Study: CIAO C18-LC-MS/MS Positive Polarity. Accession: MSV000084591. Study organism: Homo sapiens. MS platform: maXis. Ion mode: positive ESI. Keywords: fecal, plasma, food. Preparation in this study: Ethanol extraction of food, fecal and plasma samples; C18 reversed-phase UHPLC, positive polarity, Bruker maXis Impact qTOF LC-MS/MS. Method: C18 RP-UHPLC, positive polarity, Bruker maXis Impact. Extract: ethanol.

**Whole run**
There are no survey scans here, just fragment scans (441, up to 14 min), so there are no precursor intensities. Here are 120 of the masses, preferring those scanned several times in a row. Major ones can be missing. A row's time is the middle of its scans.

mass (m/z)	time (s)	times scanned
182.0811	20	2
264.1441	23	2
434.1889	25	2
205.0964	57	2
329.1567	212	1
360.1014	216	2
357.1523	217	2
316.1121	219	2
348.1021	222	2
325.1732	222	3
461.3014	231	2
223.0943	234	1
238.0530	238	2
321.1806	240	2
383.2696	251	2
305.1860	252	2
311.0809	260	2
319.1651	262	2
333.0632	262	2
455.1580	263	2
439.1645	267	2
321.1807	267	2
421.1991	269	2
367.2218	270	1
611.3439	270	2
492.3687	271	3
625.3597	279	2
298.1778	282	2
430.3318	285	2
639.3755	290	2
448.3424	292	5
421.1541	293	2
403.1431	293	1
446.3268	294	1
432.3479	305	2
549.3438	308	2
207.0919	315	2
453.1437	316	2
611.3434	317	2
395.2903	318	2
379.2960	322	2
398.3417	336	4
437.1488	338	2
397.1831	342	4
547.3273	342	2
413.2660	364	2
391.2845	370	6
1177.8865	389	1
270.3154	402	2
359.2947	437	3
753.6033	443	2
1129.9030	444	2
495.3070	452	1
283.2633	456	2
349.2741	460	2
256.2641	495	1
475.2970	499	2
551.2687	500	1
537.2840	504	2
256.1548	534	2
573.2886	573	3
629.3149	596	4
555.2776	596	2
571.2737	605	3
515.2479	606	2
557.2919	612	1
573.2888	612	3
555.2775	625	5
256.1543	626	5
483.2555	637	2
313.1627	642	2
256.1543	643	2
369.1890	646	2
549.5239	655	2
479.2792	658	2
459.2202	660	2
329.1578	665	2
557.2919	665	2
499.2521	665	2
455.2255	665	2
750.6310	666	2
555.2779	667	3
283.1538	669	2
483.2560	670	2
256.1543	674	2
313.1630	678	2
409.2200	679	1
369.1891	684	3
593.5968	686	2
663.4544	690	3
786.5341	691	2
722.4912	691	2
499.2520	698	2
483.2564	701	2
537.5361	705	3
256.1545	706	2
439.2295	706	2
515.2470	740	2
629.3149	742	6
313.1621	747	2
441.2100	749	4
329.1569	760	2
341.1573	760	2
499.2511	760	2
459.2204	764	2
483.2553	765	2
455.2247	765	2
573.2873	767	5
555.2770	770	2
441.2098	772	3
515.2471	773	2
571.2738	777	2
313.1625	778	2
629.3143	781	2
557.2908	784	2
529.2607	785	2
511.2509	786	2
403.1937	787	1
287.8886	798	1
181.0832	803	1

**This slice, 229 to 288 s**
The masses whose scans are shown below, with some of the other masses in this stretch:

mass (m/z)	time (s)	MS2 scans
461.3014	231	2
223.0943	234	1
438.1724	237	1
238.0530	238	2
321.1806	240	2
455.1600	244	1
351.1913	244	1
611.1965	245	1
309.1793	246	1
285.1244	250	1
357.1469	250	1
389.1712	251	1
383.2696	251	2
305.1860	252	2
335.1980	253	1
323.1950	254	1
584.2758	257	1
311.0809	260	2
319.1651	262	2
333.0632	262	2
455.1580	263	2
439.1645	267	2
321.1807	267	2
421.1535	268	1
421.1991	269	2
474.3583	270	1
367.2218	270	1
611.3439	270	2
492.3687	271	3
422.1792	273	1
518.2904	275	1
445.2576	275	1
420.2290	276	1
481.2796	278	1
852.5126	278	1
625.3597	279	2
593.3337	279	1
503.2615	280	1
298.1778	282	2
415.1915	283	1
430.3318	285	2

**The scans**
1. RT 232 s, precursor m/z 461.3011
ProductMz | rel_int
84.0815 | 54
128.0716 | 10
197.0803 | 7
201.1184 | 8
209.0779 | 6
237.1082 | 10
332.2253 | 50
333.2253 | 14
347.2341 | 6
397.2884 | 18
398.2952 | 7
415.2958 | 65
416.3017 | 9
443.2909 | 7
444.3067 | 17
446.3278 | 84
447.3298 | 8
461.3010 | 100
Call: Best ion formula, uncertain: C26H41N2O5+. A better scan would help confirm this.

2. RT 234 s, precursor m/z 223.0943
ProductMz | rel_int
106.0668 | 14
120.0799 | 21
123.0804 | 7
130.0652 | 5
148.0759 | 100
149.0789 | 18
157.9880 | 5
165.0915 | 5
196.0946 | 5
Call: Small ions: 130.0652 C9H8N+, 120.0799 C8H10N+.

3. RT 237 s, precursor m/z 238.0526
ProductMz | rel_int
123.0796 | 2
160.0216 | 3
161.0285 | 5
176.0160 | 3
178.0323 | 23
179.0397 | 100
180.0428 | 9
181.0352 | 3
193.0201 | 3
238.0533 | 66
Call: Formula candidates: C11H12NO3S+, score 0.39.

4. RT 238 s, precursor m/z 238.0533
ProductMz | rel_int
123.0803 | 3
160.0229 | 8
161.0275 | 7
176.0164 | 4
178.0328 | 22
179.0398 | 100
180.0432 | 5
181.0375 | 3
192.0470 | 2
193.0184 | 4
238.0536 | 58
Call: Losses from the precursor: C2H4O2 to 178.0328. Formula candidates: C11H12NO3S+, score 0.74. Top candidate: [M+H]+ of C11H11NO3S.

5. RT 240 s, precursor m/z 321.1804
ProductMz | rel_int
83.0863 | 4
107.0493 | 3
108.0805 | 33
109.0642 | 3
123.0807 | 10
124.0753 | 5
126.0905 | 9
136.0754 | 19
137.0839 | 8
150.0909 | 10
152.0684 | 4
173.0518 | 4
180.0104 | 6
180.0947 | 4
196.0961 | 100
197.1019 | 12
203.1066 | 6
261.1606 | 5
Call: Best ion formula, uncertain: C17H25N2O4+. A better scan would help confirm this. Estimated probability 0.79.
Peak formulas, by exact mass: 83.0863 = C6H11+ | 108.0805 = C7H10N+ | 124.0753 = C7H10NO+ | 126.0905 = C7H12NO+ | 136.0754 = C8H10NO+ | 150.0909 = C9H12NO+ | 196.0961 = C10H14NO3+ | 203.1066 = C13H15O2+

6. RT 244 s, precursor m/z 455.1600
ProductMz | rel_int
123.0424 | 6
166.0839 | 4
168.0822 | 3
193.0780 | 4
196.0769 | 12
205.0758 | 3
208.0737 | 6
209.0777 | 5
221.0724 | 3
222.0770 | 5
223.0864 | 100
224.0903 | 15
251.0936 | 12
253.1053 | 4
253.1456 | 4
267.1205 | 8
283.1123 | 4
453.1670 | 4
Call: Best ion formula, uncertain: C22H24ClN6O3+. Estimated probability 0.56.
Peak formulas, by exact mass: 222.0770 = C12H8N5+ | 223.0864 = C14H11N2O+ | 251.0936 = C13H16ClN2O+
Structure candidates for C22H23ClN6O3 [M+H]+, most likely first: CCCC(O)c1nc(Cl)c(CO)n1Cc1ccc(-c2cc(O)ccc2-c2nn[nH]n2)cc1 (in silico) (0.06) | CC(O)CCc1nc(Cl)c(CO)n1Cc1ccc(-c2ccccc2-c2nn[nH]n2)c(O)c1 (in silico) (0.04) | something else (0.90)

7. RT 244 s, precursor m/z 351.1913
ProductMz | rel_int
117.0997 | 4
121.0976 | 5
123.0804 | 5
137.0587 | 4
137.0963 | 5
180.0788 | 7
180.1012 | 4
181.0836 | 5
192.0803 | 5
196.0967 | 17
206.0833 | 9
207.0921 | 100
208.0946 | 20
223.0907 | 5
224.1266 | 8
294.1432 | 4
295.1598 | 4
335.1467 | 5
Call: Best ion formula, uncertain: C18H27N2O5+. A better scan would help confirm this. Much of the strong signal is not assigned to this ion.

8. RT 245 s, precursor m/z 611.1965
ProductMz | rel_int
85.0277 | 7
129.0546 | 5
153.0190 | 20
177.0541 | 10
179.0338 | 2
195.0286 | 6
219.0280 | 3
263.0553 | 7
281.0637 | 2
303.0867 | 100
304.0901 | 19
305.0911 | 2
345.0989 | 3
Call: [M+H]+ of C28H34O15; a weak lead is Hesperidin, COc1ccc(C2CC(=O)c3c(O)cc(OC4OC(COC5OC(C)C(O)C(O)C5O)C(O)C(O)C4O)cc3O2)cc1O or something close to it. Estimated probability 0.52. Class: Flavonoids.
Peak formulas, by exact mass: 85.0277 = C4H5O2+ | 129.0546 = C6H9O3+ | 177.0541 = C10H9O3+ | 195.0286 = C9H7O5+ | 263.0553 = C13H11O6+ | 303.0867 = C16H15O6+

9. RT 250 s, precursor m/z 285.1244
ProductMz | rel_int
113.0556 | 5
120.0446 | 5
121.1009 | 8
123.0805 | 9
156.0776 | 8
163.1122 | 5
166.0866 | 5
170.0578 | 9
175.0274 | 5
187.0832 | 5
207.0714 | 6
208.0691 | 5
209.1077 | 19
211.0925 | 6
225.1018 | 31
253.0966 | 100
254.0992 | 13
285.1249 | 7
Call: Losses from the precursor: CH4O to 253.0966, C2H4O2 to 225.1018. Small ions: 121.1009 C9H13+. Formula candidates: C16H17N2O3+, score 0.14.

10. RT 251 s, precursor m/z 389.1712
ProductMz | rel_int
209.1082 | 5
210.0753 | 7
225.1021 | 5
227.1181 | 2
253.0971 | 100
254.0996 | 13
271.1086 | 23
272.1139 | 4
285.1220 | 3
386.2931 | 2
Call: Ion C20H25N2O6+, likely [M+H]+ of C20H24N2O6; structure open. Estimated probability 0.98.
Peak formulas, by exact mass: 210.0753 = C10H12NO4+ | 225.1021 = C14H13N2O+ | 253.0971 = C15H13N2O2+
Structure candidates for C20H24N2O6 [M+H]+, most likely first: Nisoldipine, COC(=O)C1=C(C)NC(C)=C(C(=O)OCC(C)C)C1c1ccccc1[N+](=O)[O-] (0.10) | COC(=O)C1=C(C)N(C)C(C)=C(C(=O)OC(C)C)C1c1ccccc1[N+](=O)[O-] (0.08) | something else (0.82)

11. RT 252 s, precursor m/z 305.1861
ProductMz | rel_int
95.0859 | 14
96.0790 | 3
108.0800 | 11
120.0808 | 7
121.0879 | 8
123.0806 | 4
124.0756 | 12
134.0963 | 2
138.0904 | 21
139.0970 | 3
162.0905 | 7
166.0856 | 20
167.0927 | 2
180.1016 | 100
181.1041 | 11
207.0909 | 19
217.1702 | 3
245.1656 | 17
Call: Ion formula C17H25N2O3+; adduct and structure open. Estimated probability 0.98.
Peak formulas, by exact mass: 95.0859 = C7H11+ | 108.0800 = C7H10N+ | 120.0808 = C8H10N+ | 124.0756 = C7H10NO+ | 138.0904 = C8H12NO+ | 162.0905 = C10H12NO+ | 166.0856 = C9H12NO2+ | 180.1016 = C10H14NO2+ | 207.0909 = C14H11N2+

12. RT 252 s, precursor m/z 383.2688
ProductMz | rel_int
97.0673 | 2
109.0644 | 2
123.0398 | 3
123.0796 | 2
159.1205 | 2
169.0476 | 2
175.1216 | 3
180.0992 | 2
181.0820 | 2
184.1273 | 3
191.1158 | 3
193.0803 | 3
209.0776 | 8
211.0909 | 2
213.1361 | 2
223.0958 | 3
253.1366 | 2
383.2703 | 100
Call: Small ions: 109.0644 C7H9O+.

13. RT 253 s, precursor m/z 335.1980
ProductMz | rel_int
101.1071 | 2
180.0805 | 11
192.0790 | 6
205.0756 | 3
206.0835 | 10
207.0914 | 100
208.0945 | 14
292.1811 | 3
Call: Ion C19H23N6+, likely [M+H]+ of C19H22N6; structure open. Estimated probability 0.97. Class: Benzene and substituted derivatives.
Peak formulas, by exact mass: 180.0805 = C13H10N+ | 207.0914 = C14H11N2+
Structure candidates for C19H22N6 [M+H]+, most likely first: CCCCC(N)=NCc1ccc(-c2ccccc2-c2nn[nH]n2)cc1 (0.29) | CN1CCN(Cc2ccc(-c3ccccc3-c3nn[nH]n3)cc2)CC1 (0.17) | something else (0.54)

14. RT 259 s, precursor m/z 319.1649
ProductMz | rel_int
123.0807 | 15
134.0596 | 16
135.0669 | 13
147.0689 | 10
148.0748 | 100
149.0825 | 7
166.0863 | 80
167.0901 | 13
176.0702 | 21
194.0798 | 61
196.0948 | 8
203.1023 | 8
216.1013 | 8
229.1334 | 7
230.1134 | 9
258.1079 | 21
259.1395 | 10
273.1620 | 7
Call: Ion C17H23N2O4+, likely [M+H]+ of C17H22N2O4; structure open. Estimated probability 0.83.
Peak formulas, by exact mass: 134.0596 = C8H8NO+ | 135.0669 = C8H9NO+• | 148.0748 = C9H10NO+ | 166.0863 = C9H12NO2+ | 176.0702 = C10H10NO2+ | 194.0798 = C10H12NO3+ | 203.1023 = C8H15N2O4+ | 216.1013 = C13H14NO2+ | 229.1334 = C14H17N2O+

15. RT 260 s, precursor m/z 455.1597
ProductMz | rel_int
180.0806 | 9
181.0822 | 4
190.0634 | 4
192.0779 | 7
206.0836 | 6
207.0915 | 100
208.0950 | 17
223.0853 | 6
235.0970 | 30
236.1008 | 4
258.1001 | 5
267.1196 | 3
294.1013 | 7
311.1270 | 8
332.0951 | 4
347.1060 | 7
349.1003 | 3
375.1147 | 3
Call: Ion C22H24ClN6O3+, likely [M+H]+ of C22H23ClN6O3; structure open. Estimated probability 0.86.
Peak formulas, by exact mass: 180.0806 = C13H10N+ | 192.0779 = C8H15ClNO2+ | 207.0915 = C14H11N2+ | 223.0853 = C14H11N2O+ | 235.0970 = C14H11N4+ | 258.1001 = C11H17ClN3O2+ | 294.1013 = C20H12N3+ | 311.1270 = C14H20ClN4O2+ | 347.1060 = C20H16ClN4+
Structure candidates for C22H23ClN6O3 [M+H]+, most likely first: CC(O)CC(O)c1nc(Cl)c(CO)n1Cc1ccc(-c2ccccc2-c2nn[nH]n2)cc1 (in silico) (0.17) | something else (0.83)

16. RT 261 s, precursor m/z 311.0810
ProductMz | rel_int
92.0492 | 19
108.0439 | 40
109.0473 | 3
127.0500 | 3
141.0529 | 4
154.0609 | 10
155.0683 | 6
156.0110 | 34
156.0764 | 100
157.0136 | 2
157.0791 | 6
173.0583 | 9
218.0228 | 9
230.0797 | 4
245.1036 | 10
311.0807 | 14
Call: Likely Sulfadimethoxine, COc1cc(NS(=O)(=O)c2ccc(N)cc2)nc(OC)n1 (C12H14N4O4S, [M+H]+). Estimated probability 0.79.
Peak formulas, by exact mass: 92.0492 = C6H6N+ (*c1ccc(N)cc1) | 108.0439 = C6H6NO+ | 154.0609 = C6H8N3O2+ (*Nc1cc(OC)nc(OC)n1) | 156.0110 = C6H6NO2S+ (*S(=O)(=O)c1ccc(N)cc1) | 156.0764 = C6H10N3O2+ (*Nc1cc(OC)nc(OC)n1) | 218.0228 = C6H8N3O4S+ (*S(=O)(=O)Nc1cc(OC)nc(OC)n1) | 245.1036 = C12H13N4O2+ | 311.0807 = precursor
Structure candidates for C12H14N4O4S [M+H]+, most likely first: Sulfadimethoxine, COc1cc(NS(=O)(=O)c2ccc(N)cc2)nc(OC)n1 (0.79) | sulphamoprine, COc1cc(OC)nc(NS(=O)(=O)c2ccc(N)cc2)n1 (0.09) | Sulfadoxine, COc1ncnc(NS(=O)(=O)c2ccc(N)cc2)c1OC (0.05) | something else (0.07)

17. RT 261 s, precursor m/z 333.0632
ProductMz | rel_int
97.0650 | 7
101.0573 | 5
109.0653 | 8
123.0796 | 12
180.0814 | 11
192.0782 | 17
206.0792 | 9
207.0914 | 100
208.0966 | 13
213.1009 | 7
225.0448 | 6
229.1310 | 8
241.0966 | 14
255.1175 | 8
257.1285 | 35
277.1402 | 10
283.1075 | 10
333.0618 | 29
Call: Comes out with scan 16, and together they fit one molecule, C12H14N4O4S, as [M+H]+ there and [M+Na]+ here. The ion is then C12H14N4NaO4S+.

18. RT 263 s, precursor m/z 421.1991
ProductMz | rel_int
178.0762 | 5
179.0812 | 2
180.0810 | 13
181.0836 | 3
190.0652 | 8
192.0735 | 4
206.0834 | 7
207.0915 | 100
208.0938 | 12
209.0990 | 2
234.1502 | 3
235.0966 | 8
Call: Ion C22H25N6O3+, likely [M+H]+ of C22H24N6O3; structure open. Estimated probability 0.72.
Peak formulas, by exact mass: 180.0810 = C13H10N+ | 190.0652 = C14H8N+ | 207.0915 = C14H11N2+ | 235.0966 = C14H11N4+

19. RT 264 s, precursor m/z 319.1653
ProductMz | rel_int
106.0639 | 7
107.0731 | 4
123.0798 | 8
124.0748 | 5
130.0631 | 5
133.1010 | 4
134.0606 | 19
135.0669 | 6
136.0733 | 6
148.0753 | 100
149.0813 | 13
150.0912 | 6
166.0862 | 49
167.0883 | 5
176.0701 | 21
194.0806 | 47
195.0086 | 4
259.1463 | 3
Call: Ion C17H23N2O4+, likely [M+H]+ of C17H22N2O4; structure open. Estimated probability 0.86.
Peak formulas, by exact mass: 106.0639 = C7H8N+ | 124.0748 = C7H10NO+ | 134.0606 = C8H8NO+ | 148.0753 = C9H10NO+ | 150.0912 = C9H12NO+ | 166.0862 = C9H12NO2+ | 176.0701 = C10H10NO2+ | 194.0806 = C10H12NO3+

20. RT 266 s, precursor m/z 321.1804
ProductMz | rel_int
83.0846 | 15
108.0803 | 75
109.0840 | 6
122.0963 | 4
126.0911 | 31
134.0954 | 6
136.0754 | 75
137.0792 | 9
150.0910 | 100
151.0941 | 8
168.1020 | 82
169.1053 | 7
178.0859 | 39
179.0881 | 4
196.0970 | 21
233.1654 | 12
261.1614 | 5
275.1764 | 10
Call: Ion C17H25N2O4+, likely [M+H]+ of C17H24N2O4; structure open. Estimated probability 0.91.
Peak formulas, by exact mass: 83.0846 = C6H11+ | 108.0803 = C7H10N+ | 122.0963 = C8H12N+ | 126.0911 = C7H12NO+ | 134.0954 = C9H12N+ | 136.0754 = C8H10NO+ | 150.0910 = C9H12NO+ | 168.1020 = C9H14NO2+ | 178.0859 = C10H12NO2+ | 196.0970 = C10H14NO3+

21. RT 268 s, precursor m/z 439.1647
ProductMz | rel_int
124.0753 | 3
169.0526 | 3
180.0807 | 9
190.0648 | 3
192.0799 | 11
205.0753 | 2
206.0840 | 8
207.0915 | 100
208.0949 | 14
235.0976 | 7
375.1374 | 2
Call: [M+H]+ of C22H23ClN6O2; a weak lead is CC(O)CCc1nc(Cl)c(CO)n1Cc1ccc(-c2ccccc2-c2nn[nH]n2)cc1 or something close to it. Estimated probability 0.52.
Peak formulas, by exact mass: 180.0807 = C13H10N+ | 192.0799 = C14H10N+ | 207.0915 = C14H11N2+ | 235.0976 = C14H11N4+
Structure candidates for C22H23ClN6O2 [M+H]+, most likely first: CC(O)CCc1nc(Cl)c(CO)n1Cc1ccc(-c2ccccc2-c2nn[nH]n2)cc1 (0.41) | CCCC(O)c1nc(Cl)c(CO)n1Cc1ccc(-c2ccccc2-c2nn[nH]n2)cc1 (0.06) | something else (0.53)

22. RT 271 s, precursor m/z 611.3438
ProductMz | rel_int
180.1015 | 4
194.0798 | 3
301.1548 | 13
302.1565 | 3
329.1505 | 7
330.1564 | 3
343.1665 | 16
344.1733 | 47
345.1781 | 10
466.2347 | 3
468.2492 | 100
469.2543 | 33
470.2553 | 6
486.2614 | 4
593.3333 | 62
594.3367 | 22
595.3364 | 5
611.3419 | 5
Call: Ion C33H47N4O7+, likely [M+H]+ of C33H46N4O7; structure open. Estimated probability 0.99. Class: Tetrapyrroles and derivatives.
Peak formulas, by exact mass: 180.1015 = C10H14NO2+ | 301.1548 = C17H21N2O3+ | 343.1665 = C22H21N3O+• | 344.1733 = C19H24N2O4+• | 468.2492 = C26H34N3O5+ | 593.3333 = C33H45N4O6+ | 611.3419 = precursor
Structure candidates for C33H46N4O7 [M+H]+, most likely first: CCC1C(C=C2NC(Cc3[nH]c(CC4NC(=O)C(C(C)O)=C4C)c(C)c3CCC(=O)O)=C(CCC(=O)O)C2C)NC(=O)C1C (0.06) | CC=C1C(O)NC(Cc2[nH]c(C=c3[nH]c(=C(O)C4NC(=O)C(C)C4CC)c(C)c3CCC(=O)O)c(CCC(=O)O)c2C)C1C (0.06) | something else (0.88)

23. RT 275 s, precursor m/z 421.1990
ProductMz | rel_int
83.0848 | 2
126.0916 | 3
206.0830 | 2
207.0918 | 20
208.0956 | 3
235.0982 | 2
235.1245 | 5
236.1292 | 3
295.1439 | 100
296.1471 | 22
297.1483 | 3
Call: Best ion formula, uncertain: C22H25N6O3+. A better scan would help confirm this. Estimated probability 0.68.
Peak formulas, by exact mass: 207.0918 = C14H11N2+ | 295.1439 = C18H19N2O2+

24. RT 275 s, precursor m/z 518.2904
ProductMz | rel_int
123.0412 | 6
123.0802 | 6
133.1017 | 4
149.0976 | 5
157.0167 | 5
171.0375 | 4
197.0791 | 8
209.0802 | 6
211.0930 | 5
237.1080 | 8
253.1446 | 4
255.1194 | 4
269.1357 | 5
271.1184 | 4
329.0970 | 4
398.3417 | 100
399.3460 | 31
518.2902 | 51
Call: Best ion formula, uncertain: C27H45NNaO5S+. A better scan would help confirm this.

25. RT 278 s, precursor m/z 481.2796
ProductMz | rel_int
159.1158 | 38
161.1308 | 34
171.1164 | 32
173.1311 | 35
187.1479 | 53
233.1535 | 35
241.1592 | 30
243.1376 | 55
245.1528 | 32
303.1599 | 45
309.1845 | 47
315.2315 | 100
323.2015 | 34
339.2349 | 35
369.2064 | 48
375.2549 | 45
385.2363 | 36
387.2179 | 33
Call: Best ion formula, uncertain: C26H41O8+. Estimated probability 0.76.
Peak formulas, by exact mass: 159.1158 = C12H15+ | 171.1164 = C13H15+ | 173.1311 = C13H17+ | 187.1479 = C14H19+ | 233.1535 = C15H21O2+ | 243.1376 = C16H19O2+ | 245.1528 = C16H21O2+ | 315.2315 = C21H31O2+ | 369.2064 = C23H29O4+ | 385.2363 = C24H33O4+

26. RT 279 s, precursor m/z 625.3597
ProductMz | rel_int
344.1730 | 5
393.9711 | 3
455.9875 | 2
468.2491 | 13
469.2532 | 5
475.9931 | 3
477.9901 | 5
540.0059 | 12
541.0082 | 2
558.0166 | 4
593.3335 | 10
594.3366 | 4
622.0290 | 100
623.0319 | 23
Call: Ion formula C34H49N4O7+; adduct and structure open. A better scan would help confirm this. Much of the strong signal is not assigned to this ion.

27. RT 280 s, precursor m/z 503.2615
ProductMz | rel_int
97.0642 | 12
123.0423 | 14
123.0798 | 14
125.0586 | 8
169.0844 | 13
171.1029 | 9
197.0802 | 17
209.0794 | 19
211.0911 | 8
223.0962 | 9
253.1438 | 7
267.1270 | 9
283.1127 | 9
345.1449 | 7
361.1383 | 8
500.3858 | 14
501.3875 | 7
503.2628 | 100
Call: Best ion formula, uncertain: C26H40NaO8+. This ion alone may not settle the call.

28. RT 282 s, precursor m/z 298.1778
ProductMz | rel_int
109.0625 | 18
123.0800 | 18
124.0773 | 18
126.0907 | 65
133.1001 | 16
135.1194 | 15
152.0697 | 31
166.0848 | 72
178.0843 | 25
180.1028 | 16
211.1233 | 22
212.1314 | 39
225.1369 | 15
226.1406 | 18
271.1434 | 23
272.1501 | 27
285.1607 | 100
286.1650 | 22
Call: Small ions: 126.0907 C7H12NO+.

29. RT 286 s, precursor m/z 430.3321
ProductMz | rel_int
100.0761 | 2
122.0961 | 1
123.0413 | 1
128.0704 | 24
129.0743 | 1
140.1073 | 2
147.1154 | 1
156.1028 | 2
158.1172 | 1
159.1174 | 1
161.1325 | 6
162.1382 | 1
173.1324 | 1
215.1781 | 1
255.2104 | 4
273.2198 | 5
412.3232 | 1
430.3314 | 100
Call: Ion C27H44NO3+, likely [M+H]+ of C27H43NO3; structure open. Estimated probability 0.85. Class: Steroids and steroid derivatives.
Peak formulas, by exact mass: 100.0761 = C5H10NO+ | 122.0961 = C8H12N+ | 128.0704 = C6H10NO2+ | 140.1073 = C8H14NO+ | 158.1172 = C8H16NO2+ | 159.1174 = C12H15+ | 161.1325 = C12H17+ | 255.2104 = C19H27+ | 273.2198 = C19H29O+ | 430.3314 = precursor

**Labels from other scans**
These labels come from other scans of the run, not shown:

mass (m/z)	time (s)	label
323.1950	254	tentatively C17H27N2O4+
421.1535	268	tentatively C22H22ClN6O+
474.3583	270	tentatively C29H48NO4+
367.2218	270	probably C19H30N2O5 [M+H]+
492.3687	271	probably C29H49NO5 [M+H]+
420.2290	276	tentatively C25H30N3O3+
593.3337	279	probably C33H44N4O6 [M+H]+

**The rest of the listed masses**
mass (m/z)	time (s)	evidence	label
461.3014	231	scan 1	tentatively C26H41N2O5+
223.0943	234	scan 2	not assigned
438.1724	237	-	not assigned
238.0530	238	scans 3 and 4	not assigned
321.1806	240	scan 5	tentatively C17H25N2O4+
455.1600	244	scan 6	tentatively C22H24ClN6O3+
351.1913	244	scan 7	tentatively C18H27N2O5+ (the spectrum may be mixed)
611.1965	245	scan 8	tentatively Hesperidin or an isomer, C28H34O15 [M+H]+
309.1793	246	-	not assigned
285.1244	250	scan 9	not assigned
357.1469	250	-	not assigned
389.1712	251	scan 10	probably C20H24N2O6 [M+H]+
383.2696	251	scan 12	not assigned
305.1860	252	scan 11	C17H25N2O3+
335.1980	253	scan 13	probably C19H22N6 [M+H]+
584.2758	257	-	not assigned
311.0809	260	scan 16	likely Sulfadimethoxine, C12H14N4O4S [M+H]+, often an added standard
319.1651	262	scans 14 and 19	probably C17H22N2O4 [M+H]+
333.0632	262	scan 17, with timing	probably [M+Na]+ of the molecule that gives 311.0809 (likely Sulfadimethoxine), often an added standard
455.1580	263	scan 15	probably C22H23ClN6O3 [M+H]+
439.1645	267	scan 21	tentatively CC(O)CCc1nc(Cl)c(CO)n1Cc1ccc(-c2ccccc2-c2nn[nH]n2)cc1 or an isomer, C22H23ClN6O2 [M+H]+
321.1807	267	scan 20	probably C17H24N2O4 [M+H]+
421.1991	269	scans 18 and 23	probably C22H24N6O3 [M+H]+
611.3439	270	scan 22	probably C33H46N4O7 [M+H]+
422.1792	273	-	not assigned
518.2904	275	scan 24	tentatively C27H45NNaO5S+
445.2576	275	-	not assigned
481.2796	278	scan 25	tentatively C26H41O8+
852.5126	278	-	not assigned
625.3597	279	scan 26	probably C34H49N4O7+ (the spectrum may be mixed)
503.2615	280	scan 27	tentatively C26H40NaO8+
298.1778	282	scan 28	not assigned
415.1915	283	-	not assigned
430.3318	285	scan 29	probably C27H43NO3 [M+H]+

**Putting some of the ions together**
- At 260 s, 2 masses probably come from one molecule, likely Sulfadimethoxine (C12H14N4O4S), often an added standard: 311.0809 [M+H]+ and 333.0632 [M+Na]+.